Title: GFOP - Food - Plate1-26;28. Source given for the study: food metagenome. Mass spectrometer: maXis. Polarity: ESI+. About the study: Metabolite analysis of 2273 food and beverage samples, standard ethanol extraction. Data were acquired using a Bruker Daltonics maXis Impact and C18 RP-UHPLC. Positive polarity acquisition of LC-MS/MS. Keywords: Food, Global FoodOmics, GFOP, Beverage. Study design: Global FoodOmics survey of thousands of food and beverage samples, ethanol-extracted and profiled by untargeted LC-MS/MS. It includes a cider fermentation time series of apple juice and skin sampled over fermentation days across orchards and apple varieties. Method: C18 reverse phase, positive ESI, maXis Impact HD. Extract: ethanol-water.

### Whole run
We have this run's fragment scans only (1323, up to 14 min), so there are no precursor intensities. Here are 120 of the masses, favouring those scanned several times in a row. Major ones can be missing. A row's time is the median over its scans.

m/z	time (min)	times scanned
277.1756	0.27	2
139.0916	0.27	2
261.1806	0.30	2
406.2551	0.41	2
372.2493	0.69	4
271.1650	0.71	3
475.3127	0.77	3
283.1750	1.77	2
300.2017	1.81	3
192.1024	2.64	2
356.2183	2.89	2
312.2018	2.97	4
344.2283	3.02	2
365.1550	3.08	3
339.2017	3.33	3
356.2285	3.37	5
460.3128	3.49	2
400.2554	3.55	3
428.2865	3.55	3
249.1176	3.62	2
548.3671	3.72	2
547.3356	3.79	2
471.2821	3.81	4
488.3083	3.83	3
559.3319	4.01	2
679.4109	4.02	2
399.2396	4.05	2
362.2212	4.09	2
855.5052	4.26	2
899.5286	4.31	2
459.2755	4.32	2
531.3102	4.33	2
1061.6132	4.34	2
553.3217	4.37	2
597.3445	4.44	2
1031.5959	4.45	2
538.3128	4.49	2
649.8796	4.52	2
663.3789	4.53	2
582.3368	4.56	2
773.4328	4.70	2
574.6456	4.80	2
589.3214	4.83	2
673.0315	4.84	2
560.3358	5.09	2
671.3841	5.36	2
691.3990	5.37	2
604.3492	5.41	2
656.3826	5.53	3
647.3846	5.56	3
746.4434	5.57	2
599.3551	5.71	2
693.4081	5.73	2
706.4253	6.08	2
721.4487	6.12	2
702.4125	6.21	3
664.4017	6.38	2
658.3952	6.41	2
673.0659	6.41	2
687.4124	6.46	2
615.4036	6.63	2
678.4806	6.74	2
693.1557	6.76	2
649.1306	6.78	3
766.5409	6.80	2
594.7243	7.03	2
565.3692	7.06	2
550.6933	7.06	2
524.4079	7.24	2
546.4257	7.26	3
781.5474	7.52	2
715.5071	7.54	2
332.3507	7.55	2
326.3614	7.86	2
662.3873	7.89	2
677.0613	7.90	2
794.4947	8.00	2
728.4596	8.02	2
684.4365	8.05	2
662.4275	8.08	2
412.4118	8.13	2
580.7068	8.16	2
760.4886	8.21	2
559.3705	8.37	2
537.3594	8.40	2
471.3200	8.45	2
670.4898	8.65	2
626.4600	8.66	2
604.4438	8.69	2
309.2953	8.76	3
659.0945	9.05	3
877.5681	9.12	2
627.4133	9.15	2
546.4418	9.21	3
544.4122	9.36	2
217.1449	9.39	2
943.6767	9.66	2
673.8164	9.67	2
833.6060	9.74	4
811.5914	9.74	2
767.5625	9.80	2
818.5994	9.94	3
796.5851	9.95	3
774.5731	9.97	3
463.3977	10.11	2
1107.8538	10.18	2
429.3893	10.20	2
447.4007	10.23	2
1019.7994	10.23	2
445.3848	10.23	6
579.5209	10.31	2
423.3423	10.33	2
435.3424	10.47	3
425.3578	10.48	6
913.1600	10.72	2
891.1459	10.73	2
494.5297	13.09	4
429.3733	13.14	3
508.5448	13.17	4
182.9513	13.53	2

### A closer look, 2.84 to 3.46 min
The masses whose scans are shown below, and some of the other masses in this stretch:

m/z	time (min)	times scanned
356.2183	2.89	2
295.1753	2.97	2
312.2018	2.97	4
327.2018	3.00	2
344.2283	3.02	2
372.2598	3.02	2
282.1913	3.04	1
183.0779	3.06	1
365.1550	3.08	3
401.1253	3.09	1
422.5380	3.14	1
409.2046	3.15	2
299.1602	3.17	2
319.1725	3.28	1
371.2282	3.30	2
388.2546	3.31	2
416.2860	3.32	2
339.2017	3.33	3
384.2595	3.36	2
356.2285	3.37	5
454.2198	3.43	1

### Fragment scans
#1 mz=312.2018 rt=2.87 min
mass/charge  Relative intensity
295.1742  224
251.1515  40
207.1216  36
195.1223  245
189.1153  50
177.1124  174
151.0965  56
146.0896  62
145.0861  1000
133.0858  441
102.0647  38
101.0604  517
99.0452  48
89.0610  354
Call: C13H30NO7+; most likely C13H26O7 as [M+NH4]+. No structure assigned. (p = 0.98).
Possible structures for C13H26O7 [M+NH4]+ (probability): CCOC(=O)CCOCCOCCOCCOCCO (41%) | 1,4,7,10,13,16-hexaoxacyclooctadec-2-ylmethanol, OCC1COCCOCCOCCOCCOCCO1 (5%) | O=CCCOCCOCCOCCOCCOCCO (in silico) (3%) | something else (51%)

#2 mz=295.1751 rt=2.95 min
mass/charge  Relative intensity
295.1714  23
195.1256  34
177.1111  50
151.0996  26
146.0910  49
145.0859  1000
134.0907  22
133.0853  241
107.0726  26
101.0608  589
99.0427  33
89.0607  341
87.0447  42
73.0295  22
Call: Comes out with scan 1, and the two masses fit one molecule, C13H26O7, as [M+NH4]+ there and [M+H]+ here. Fragments: 145.0859 C7H13O3+, 101.0608 C5H9O2+. Tentatively CCOC(=O)CCOCCOCCOCCOCCO or a related isomer (C13H26O7, [M+H]+). (p = 0.51).
Possible structures for C13H26O7 [M+H]+ (probability): CCOC(=O)CCOCCOCCOCCOCCO (42%) | something else (58%)

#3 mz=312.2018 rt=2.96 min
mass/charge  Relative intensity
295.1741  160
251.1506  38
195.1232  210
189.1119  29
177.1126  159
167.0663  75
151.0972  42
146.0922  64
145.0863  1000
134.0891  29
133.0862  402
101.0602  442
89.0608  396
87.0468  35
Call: Elutes with scan 2, and together they fit one molecule, C13H26O7, as [M+H]+ there and [M+NH4]+ here. So this ion is probably C13H30NO7+.
Possible structures for C13H26O7 [M+NH4]+ (probability): CCOC(=O)CCOCCOCCOCCOCCO (41%) | 1,4,7,10,13,16-hexaoxacyclooctadec-2-ylmethanol, OCC1COCCOCCOCCOCCOCCO1 (5%) | O=CCCOCCOCCOCCOCCOCCO (in silico) (3%) | something else (51%)

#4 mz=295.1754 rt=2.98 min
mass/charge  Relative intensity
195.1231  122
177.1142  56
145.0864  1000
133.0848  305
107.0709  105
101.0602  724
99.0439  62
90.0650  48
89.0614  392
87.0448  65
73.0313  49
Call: Elutes with scan 1, and together they fit one molecule, C13H26O7, as [M+NH4]+ there and [M+H]+ here. Assigned ions: 195.1231 C8H19O5+, 145.0864 C7H13O3+, 107.0709 C4H11O3+, 101.0602 C5H9O2+, 99.0439 C5H7O2+, 87.0448 C4H7O2+. Tentatively CCOC(=O)CCOCCOCCOCCOCCO or a related isomer (C13H26O7, [M+H]+). (p = 0.51).
Possible structures for C13H26O7 [M+H]+ (probability): CCOC(=O)CCOCCOCCOCCOCCO (42%) | something else (58%)

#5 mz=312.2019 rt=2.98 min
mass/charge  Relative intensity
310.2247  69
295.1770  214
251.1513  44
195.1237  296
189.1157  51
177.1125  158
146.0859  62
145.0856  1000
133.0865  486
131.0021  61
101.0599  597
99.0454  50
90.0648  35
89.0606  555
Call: Appears at about the same time as scan 2, and together they fit one molecule, C13H26O7, as [M+H]+ there and [M+NH4]+ here. The ion is then C13H30NO7+.
Possible structures for C13H26O7 [M+NH4]+ (probability): CCOC(=O)CCOCCOCCOCCOCCO (41%) | 1,4,7,10,13,16-hexaoxacyclooctadec-2-ylmethanol, OCC1COCCOCCOCCOCCOCCO1 (5%) | O=CCCOCCOCCOCCOCCOCCO (in silico) (3%) | something else (51%)

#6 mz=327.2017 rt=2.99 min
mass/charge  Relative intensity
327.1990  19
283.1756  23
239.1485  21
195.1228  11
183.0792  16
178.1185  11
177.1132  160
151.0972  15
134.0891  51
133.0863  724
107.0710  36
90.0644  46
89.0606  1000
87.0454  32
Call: The ion is C14H31O8+. (p = 1.00)

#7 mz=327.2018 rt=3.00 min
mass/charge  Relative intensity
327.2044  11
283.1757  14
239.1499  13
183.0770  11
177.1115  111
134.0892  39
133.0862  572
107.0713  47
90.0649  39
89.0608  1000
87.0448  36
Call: Fragments: 107.0713 C4H11O3+, 89.0608 C4H9O2+. C14H30O8, seen as [M+H]+; assigned to heptaethylene glycol, OCCOCCOCCOCCOCCOCCOCCO. (p = 0.98).
Possible structures for C14H30O8 [M+H]+ (probability): heptaethylene glycol, OCCOCCOCCOCCOCCOCCOCCO (98%) | something else (2%)

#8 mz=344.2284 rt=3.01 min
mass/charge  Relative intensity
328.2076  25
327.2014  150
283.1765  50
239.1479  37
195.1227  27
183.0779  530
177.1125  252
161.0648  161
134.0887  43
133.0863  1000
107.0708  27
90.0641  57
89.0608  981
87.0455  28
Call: Elutes with scan 7, and the two masses fit one molecule, C14H30O8, as [M+H]+ there and [M+NH4]+ here. Assigned product ions: 327.2014 C14H31O8+, 89.0608 C4H9O2+. C14H30O8, seen as [M+NH4]+; assigned to heptaethylene glycol, OCCOCCOCCOCCOCCOCCOCCO. (p = 0.93). Likely class: Organooxygen compounds.
Possible structures for C14H30O8 [M+NH4]+ (probability): heptaethylene glycol, OCCOCCOCCOCCOCCOCCOCCO (93%) | something else (7%)

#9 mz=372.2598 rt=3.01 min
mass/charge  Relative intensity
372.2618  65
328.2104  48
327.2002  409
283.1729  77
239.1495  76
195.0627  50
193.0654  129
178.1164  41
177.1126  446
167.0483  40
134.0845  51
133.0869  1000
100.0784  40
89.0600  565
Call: Assigned ions: 327.2002 C14H31O8+, 239.1495 C10H23O6+, 89.0600 C4H9O2+. C16H38NO8+; most likely C16H34O8 as [M+NH4]+. No structure assigned. (p = 0.86) Likely class: Organooxygen compounds.

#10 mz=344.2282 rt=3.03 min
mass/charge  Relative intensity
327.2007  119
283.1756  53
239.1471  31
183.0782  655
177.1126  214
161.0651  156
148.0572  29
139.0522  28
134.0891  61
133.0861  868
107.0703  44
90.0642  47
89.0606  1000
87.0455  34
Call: Comes out with scan 7, and together they fit one molecule, C14H30O8, as [M+H]+ there and [M+NH4]+ here. C14H30O8, seen as [M+NH4]+; assigned to heptaethylene glycol, OCCOCCOCCOCCOCCOCCOCCO. (p = 0.93).
Possible structures for C14H30O8 [M+NH4]+ (probability): heptaethylene glycol, OCCOCCOCCOCCOCCOCCOCCO (93%) | something else (7%)

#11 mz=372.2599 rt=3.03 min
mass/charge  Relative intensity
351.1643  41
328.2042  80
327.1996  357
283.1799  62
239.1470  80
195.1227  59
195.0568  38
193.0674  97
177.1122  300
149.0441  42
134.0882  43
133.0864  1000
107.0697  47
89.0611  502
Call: Assigned product ions: 195.1227 C8H19O5+, 89.0611 C4H9O2+. C16H38NO8+; most likely C16H34O8 as [M+NH4]+. No structure assigned. (p = 0.86)

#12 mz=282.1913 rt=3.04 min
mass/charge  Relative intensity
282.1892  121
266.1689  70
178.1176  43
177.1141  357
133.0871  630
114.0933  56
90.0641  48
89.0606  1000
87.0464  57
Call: The ion is C12H28NO6+. (p = 1.00)

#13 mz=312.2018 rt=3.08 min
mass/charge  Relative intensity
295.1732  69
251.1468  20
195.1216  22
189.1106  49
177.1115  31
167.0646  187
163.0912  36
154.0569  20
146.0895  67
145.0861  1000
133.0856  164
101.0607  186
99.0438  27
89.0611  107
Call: Elutes with scan 2, and the two masses fit one molecule, C13H26O7, as [M+H]+ there and [M+NH4]+ here. That would make the ion C13H30NO7+.
Possible structures for C13H26O7 [M+NH4]+ (probability): CCOC(=O)CCOCCOCCOCCOCCO (41%) | 1,4,7,10,13,16-hexaoxacyclooctadec-2-ylmethanol, OCC1COCCOCCOCCOCCOCCO1 (5%) | O=CCCOCCOCCOCCOCCOCCO (in silico) (3%) | something else (51%)

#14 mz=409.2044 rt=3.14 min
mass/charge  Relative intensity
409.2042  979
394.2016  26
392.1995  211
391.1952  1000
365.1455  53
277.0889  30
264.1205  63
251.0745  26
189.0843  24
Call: Losses from the precursor: H2O to 391.1952. Formula candidates: C23H26FN4O2+ 0.65; C20H27F2N4O3+ 0.09. Top candidate: [M+H]+ of C23H25FN4O2. Assuming C23H26FN4O2+: peaks explained: 391.1952 C23H24FN4O+, 264.1205 C18H15FN+.

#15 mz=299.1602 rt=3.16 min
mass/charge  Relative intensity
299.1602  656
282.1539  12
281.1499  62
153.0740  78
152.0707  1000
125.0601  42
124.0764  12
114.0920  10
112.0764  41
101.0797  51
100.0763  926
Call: Fragments: 281.1499 C14H21N2O4+, 152.0707 C8H10NO2+, 125.0601 C7H9O2+, 112.0764 C6H10NO+, 100.0763 C5H10NO+. Level 4: C14H22N2O5 | [M+H]+.

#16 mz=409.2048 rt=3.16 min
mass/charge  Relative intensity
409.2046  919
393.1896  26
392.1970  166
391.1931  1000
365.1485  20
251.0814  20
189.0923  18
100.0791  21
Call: Formula candidates: C23H26FN4O2+ 0.48; C20H27F2N4O3+ 0.08.

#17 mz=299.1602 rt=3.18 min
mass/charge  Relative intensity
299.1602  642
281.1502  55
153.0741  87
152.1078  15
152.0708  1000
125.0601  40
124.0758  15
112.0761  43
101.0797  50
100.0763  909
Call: Assigned product ions: 152.0708 C8H10NO2+, 100.0763 C5H10NO+. Ion C14H23N2O5+; neutral C14H22N2O5, RDBE 5; structure open.

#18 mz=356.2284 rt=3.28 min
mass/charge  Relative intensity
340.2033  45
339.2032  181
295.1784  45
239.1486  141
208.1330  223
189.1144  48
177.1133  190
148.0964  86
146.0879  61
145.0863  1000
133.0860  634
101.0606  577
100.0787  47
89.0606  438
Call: Assigned product ions: 208.1330 C12H18NO2+, 145.0863 C7H13O3+, 101.0606 C5H9O2+, 89.0606 C4H9O2+. The ion is C15H34NO8+. (p = 0.99)

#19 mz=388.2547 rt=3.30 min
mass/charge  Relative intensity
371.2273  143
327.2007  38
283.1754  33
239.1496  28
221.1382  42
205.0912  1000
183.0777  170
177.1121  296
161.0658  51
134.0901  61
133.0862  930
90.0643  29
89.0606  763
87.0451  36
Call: Losses from the precursor: NH3 to 371.2273. Peaks explained: 371.2273 C16H35O9+, 89.0606 C4H9O2+. The ion is C16H38NO9+. (p = 0.99)

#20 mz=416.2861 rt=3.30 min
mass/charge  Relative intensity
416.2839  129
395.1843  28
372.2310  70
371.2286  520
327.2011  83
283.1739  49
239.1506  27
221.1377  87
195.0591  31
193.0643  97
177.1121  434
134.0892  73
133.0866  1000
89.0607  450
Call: Losses from the precursor: C2H7N to 371.2286. Fragment formulas: 371.2286 C16H35O9+, 89.0607 C4H9O2+. C18H42NO9+; most likely C18H38O9 as [M+NH4]+. No structure assigned. (p = 0.83).
Possible structures for C18H38O9 [M+NH4]+ (probability): 3,6,9,12,15,18,21,24-octaoxahexacosan-1-ol, CCOCCOCCOCCOCCOCCOCCOCCOCCO (41%) | something else (59%)

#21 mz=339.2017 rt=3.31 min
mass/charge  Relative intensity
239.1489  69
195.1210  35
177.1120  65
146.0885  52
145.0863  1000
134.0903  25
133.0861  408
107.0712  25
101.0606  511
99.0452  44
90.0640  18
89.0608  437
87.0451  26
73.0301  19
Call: Peaks explained: 239.1489 C10H23O6+, 145.0863 C7H13O3+, 101.0606 C5H9O2+, 89.0608 C4H9O2+. C15H31O8+; most likely C15H30O8 as [M+H]+. No structure assigned. (p = 0.99).
Possible structures for C15H30O8 [M+H]+ (probability): CCOC(=O)CCOCCOCCOCCOCCOCCO (46%) | something else (54%)

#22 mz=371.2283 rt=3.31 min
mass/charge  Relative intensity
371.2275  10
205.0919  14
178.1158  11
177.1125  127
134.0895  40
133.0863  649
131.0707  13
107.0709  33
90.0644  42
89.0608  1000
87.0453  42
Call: Assigned product ions: 89.0608 C4H9O2+, 87.0453 C4H7O2+. Tentatively Octaethylene glycol, OCCOCCOCCOCCOCCOCCOCCOCCO (C16H34O9, [M+H]+). (p = 0.69).
Possible structures for C16H34O9 [M+H]+ (probability): Octaethylene glycol, OCCOCCOCCOCCOCCOCCOCCOCCO (69%) | something else (31%)

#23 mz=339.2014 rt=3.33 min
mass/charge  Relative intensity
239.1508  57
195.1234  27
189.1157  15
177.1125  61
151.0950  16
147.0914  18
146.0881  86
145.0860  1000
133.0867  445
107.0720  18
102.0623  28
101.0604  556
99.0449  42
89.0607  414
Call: Assigned product ions: 145.0860 C7H13O3+, 101.0604 C5H9O2+. C15H31O8+; most likely C15H30O8 as [M+H]+. No structure assigned. (p = 0.99).
Possible structures for C15H30O8 [M+H]+ (probability): CCOC(=O)CCOCCOCCOCCOCCOCCO (46%) | something else (54%)

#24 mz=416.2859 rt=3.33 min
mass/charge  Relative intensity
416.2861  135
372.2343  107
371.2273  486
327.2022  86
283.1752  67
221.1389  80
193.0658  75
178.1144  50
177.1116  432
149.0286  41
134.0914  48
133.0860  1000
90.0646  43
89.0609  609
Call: Losses from the precursor: C2H7N to 371.2273. Assigned product ions: 371.2273 C16H35O9+, 327.2022 C14H31O8+, 283.1752 C12H27O7+, 221.1389 C10H21O5+, 89.0609 C4H9O2+. C18H42NO9+; most likely C18H38O9 as [M+NH4]+. No structure assigned. (p = 0.83).
Possible structures for C18H38O9 [M+NH4]+ (probability): 3,6,9,12,15,18,21,24-octaoxahexacosan-1-ol, CCOCCOCCOCCOCCOCCOCCOCCOCCO (41%) | something else (59%)

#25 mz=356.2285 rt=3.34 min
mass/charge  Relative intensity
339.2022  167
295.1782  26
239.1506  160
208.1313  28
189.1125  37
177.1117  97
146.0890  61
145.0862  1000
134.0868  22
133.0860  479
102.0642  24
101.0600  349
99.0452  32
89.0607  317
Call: Appears at about the same time as scan 21, and together they fit one molecule, C15H30O8, as [M+H]+ there and [M+NH4]+ here. That would make the ion C15H34NO8+.
Possible structures for C15H30O8 [M+NH4]+ (probability): CCOC(=O)CCOCCOCCOCCOCCOCCO (45%) | OCCOCCOCCOCCOCCOCC1COCCO1 (in silico) (3%) | 2-(1,4,7,10,13,16-hexaoxacyclooctadec-2-ylmethoxy)ethanol, OCCOCC1COCCOCCOCCOCCOCCO1 (3%) | something else (49%)

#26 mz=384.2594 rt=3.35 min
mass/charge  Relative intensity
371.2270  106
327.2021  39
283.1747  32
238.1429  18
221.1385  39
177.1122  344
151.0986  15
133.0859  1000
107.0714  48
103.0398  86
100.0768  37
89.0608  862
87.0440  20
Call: C17H38NO8+; most likely C17H34O8 as [M+NH4]+. No structure assigned. (p = 0.89).
Possible structures for C17H34O8 [M+NH4]+ (probability): C=C(C)OCCOCCOCCOCCOCCOCCOCCO (20%) | CC1(C)OCCOCCOCCOCCOCCOCCOCCO1 (in silico) (15%) | something else (65%)

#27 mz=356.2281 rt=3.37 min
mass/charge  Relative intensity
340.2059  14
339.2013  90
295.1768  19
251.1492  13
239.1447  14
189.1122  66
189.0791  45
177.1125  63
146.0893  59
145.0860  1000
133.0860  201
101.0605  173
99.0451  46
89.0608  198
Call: Elutes with scan 21, and together they fit one molecule, C15H30O8, as [M+H]+ there and [M+NH4]+ here. So this ion is probably C15H34NO8+.
Possible structures for C15H30O8 [M+NH4]+ (probability): CCOC(=O)CCOCCOCCOCCOCCOCCO (45%) | OCCOCCOCCOCCOCCOCC1COCCO1 (in silico) (3%) | 2-(1,4,7,10,13,16-hexaoxacyclooctadec-2-ylmethoxy)ethanol, OCCOCC1COCCOCCOCCOCCOCCO1 (3%) | something else (49%)

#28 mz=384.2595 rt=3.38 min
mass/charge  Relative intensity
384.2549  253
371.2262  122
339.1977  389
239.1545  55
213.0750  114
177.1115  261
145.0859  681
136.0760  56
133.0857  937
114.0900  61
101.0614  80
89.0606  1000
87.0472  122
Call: Assigned product ions: 145.0859 C7H13O3+, 89.0606 C4H9O2+. C17H38NO8+; most likely C17H34O8 as [M+NH4]+. No structure assigned. (p = 0.81).
Possible structures for C17H34O8 [M+NH4]+ (probability): C=CCOCCOCCOCCOCCOCCOCCOCCO (11%) | C=C(C)OCCOCCOCCOCCOCCOCCOCCO (6%) | something else (83%)

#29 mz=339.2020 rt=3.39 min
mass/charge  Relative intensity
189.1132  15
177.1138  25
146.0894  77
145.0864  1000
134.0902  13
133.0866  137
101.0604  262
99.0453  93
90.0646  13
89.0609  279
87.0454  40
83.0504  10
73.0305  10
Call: Fragments: 145.0864 C7H13O3+, 89.0609 C4H9O2+. C15H31O8+; most likely C15H30O8 as [M+H]+. No structure assigned. (p = 0.99).
Possible structures for C15H30O8 [M+H]+ (probability): CCOC(=O)CCOCCOCCOCCOCCOCCO (46%) | something else (54%)

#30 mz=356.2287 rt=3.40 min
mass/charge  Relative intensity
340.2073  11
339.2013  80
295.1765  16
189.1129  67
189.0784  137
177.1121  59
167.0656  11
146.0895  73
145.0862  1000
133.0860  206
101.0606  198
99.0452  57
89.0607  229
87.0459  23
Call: Comes out with scan 21, and the two masses fit one molecule, C15H30O8, as [M+H]+ there and [M+NH4]+ here. That would make the ion C15H34NO8+.
Possible structures for C15H30O8 [M+NH4]+ (probability): CCOC(=O)CCOCCOCCOCCOCCOCCO (45%) | OCCOCCOCCOCCOCCOCC1COCCO1 (in silico) (3%) | 2-(1,4,7,10,13,16-hexaoxacyclooctadec-2-ylmethoxy)ethanol, OCCOCC1COCCOCCOCCOCCOCCO1 (3%) | something else (49%)

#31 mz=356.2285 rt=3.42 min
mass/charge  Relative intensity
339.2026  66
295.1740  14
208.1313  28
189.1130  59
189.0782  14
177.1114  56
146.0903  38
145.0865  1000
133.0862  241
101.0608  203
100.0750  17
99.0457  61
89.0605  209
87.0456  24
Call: Comes out with scan 21, and the two masses fit one molecule, C15H30O8, as [M+H]+ there and [M+NH4]+ here. That would make the ion C15H34NO8+.
Possible structures for C15H30O8 [M+NH4]+ (probability): CCOC(=O)CCOCCOCCOCCOCCOCCO (45%) | OCCOCCOCCOCCOCCOCC1COCCO1 (in silico) (3%) | 2-(1,4,7,10,13,16-hexaoxacyclooctadec-2-ylmethoxy)ethanol, OCCOCC1COCCOCCOCCOCCOCCO1 (3%) | something else (49%)

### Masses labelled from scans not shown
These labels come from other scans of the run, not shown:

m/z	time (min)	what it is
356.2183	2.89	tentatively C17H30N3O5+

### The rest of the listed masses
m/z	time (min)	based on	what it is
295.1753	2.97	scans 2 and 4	tentatively CCOC(=O)CCOCCOCCOCCOCCO or an isomer, C13H26O7 [M+H]+, usually a lab contaminant
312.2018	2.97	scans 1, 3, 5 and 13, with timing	probably [M+NH4]+ of the molecule that gives 295.1753 (tentatively CCOC(=O)CCOCCOCCOCCOCCO or an isomer), usually a lab contaminant
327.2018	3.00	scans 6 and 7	heptaethylene glycol, C14H30O8 [M+H]+, usually a lab contaminant
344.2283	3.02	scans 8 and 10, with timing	probably [M+NH4]+ of the molecule that gives 327.2018 (heptaethylene glycol), usually a lab contaminant
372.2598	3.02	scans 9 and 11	probably C16H34O8 [M+NH4]+, in a PEG-type series, so probably a contaminant
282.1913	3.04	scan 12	C12H28NO6+
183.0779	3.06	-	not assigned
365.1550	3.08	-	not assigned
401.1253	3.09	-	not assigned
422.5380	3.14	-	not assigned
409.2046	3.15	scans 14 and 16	not assigned
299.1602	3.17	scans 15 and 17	probably C14H22N2O5 [M+H]+
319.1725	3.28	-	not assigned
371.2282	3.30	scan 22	tentatively Octaethylene glycol, C16H34O9 [M+H]+, usually a lab contaminant
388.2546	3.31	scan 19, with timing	probably [M+NH4]+ of the molecule that gives 371.2282 (tentatively Octaethylene glycol), usually a lab contaminant
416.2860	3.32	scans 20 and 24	probably C18H38O9 [M+NH4]+, in a PEG-type series, so probably a contaminant
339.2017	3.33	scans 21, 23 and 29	probably C15H30O8 [M+H]+, in a PEG-type series, so probably a contaminant
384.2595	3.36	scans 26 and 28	probably C17H34O8 [M+NH4]+
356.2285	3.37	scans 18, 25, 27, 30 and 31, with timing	probably [M+NH4]+ of the molecule that gives 339.2017 (C15H30O8), in a PEG-type series, so probably a contaminant
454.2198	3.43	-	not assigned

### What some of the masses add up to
- At 2.97 min, 2 masses probably come from one molecule, tentatively CCOC(=O)CCOCCOCCOCCOCCO or an isomer (C13H26O7), usually a lab contaminant: 295.1753 [M+H]+ and 312.2018 [M+NH4]+.
- At 3.00 min, 2 masses probably come from one molecule, heptaethylene glycol (C14H30O8), usually a lab contaminant: 327.2018 [M+H]+ and 344.2283 [M+NH4]+.
- At 3.30 min, 2 masses probably come from one molecule, tentatively Octaethylene glycol (C16H34O9), usually a lab contaminant: 371.2282 [M+H]+ and 388.2546 [M+NH4]+.
- At 3.33 min, 2 masses probably come from one molecule, C15H30O8, in a PEG-type series, so probably a contaminant: 339.2017 [M+H]+ and 356.2285 [M+NH4]+.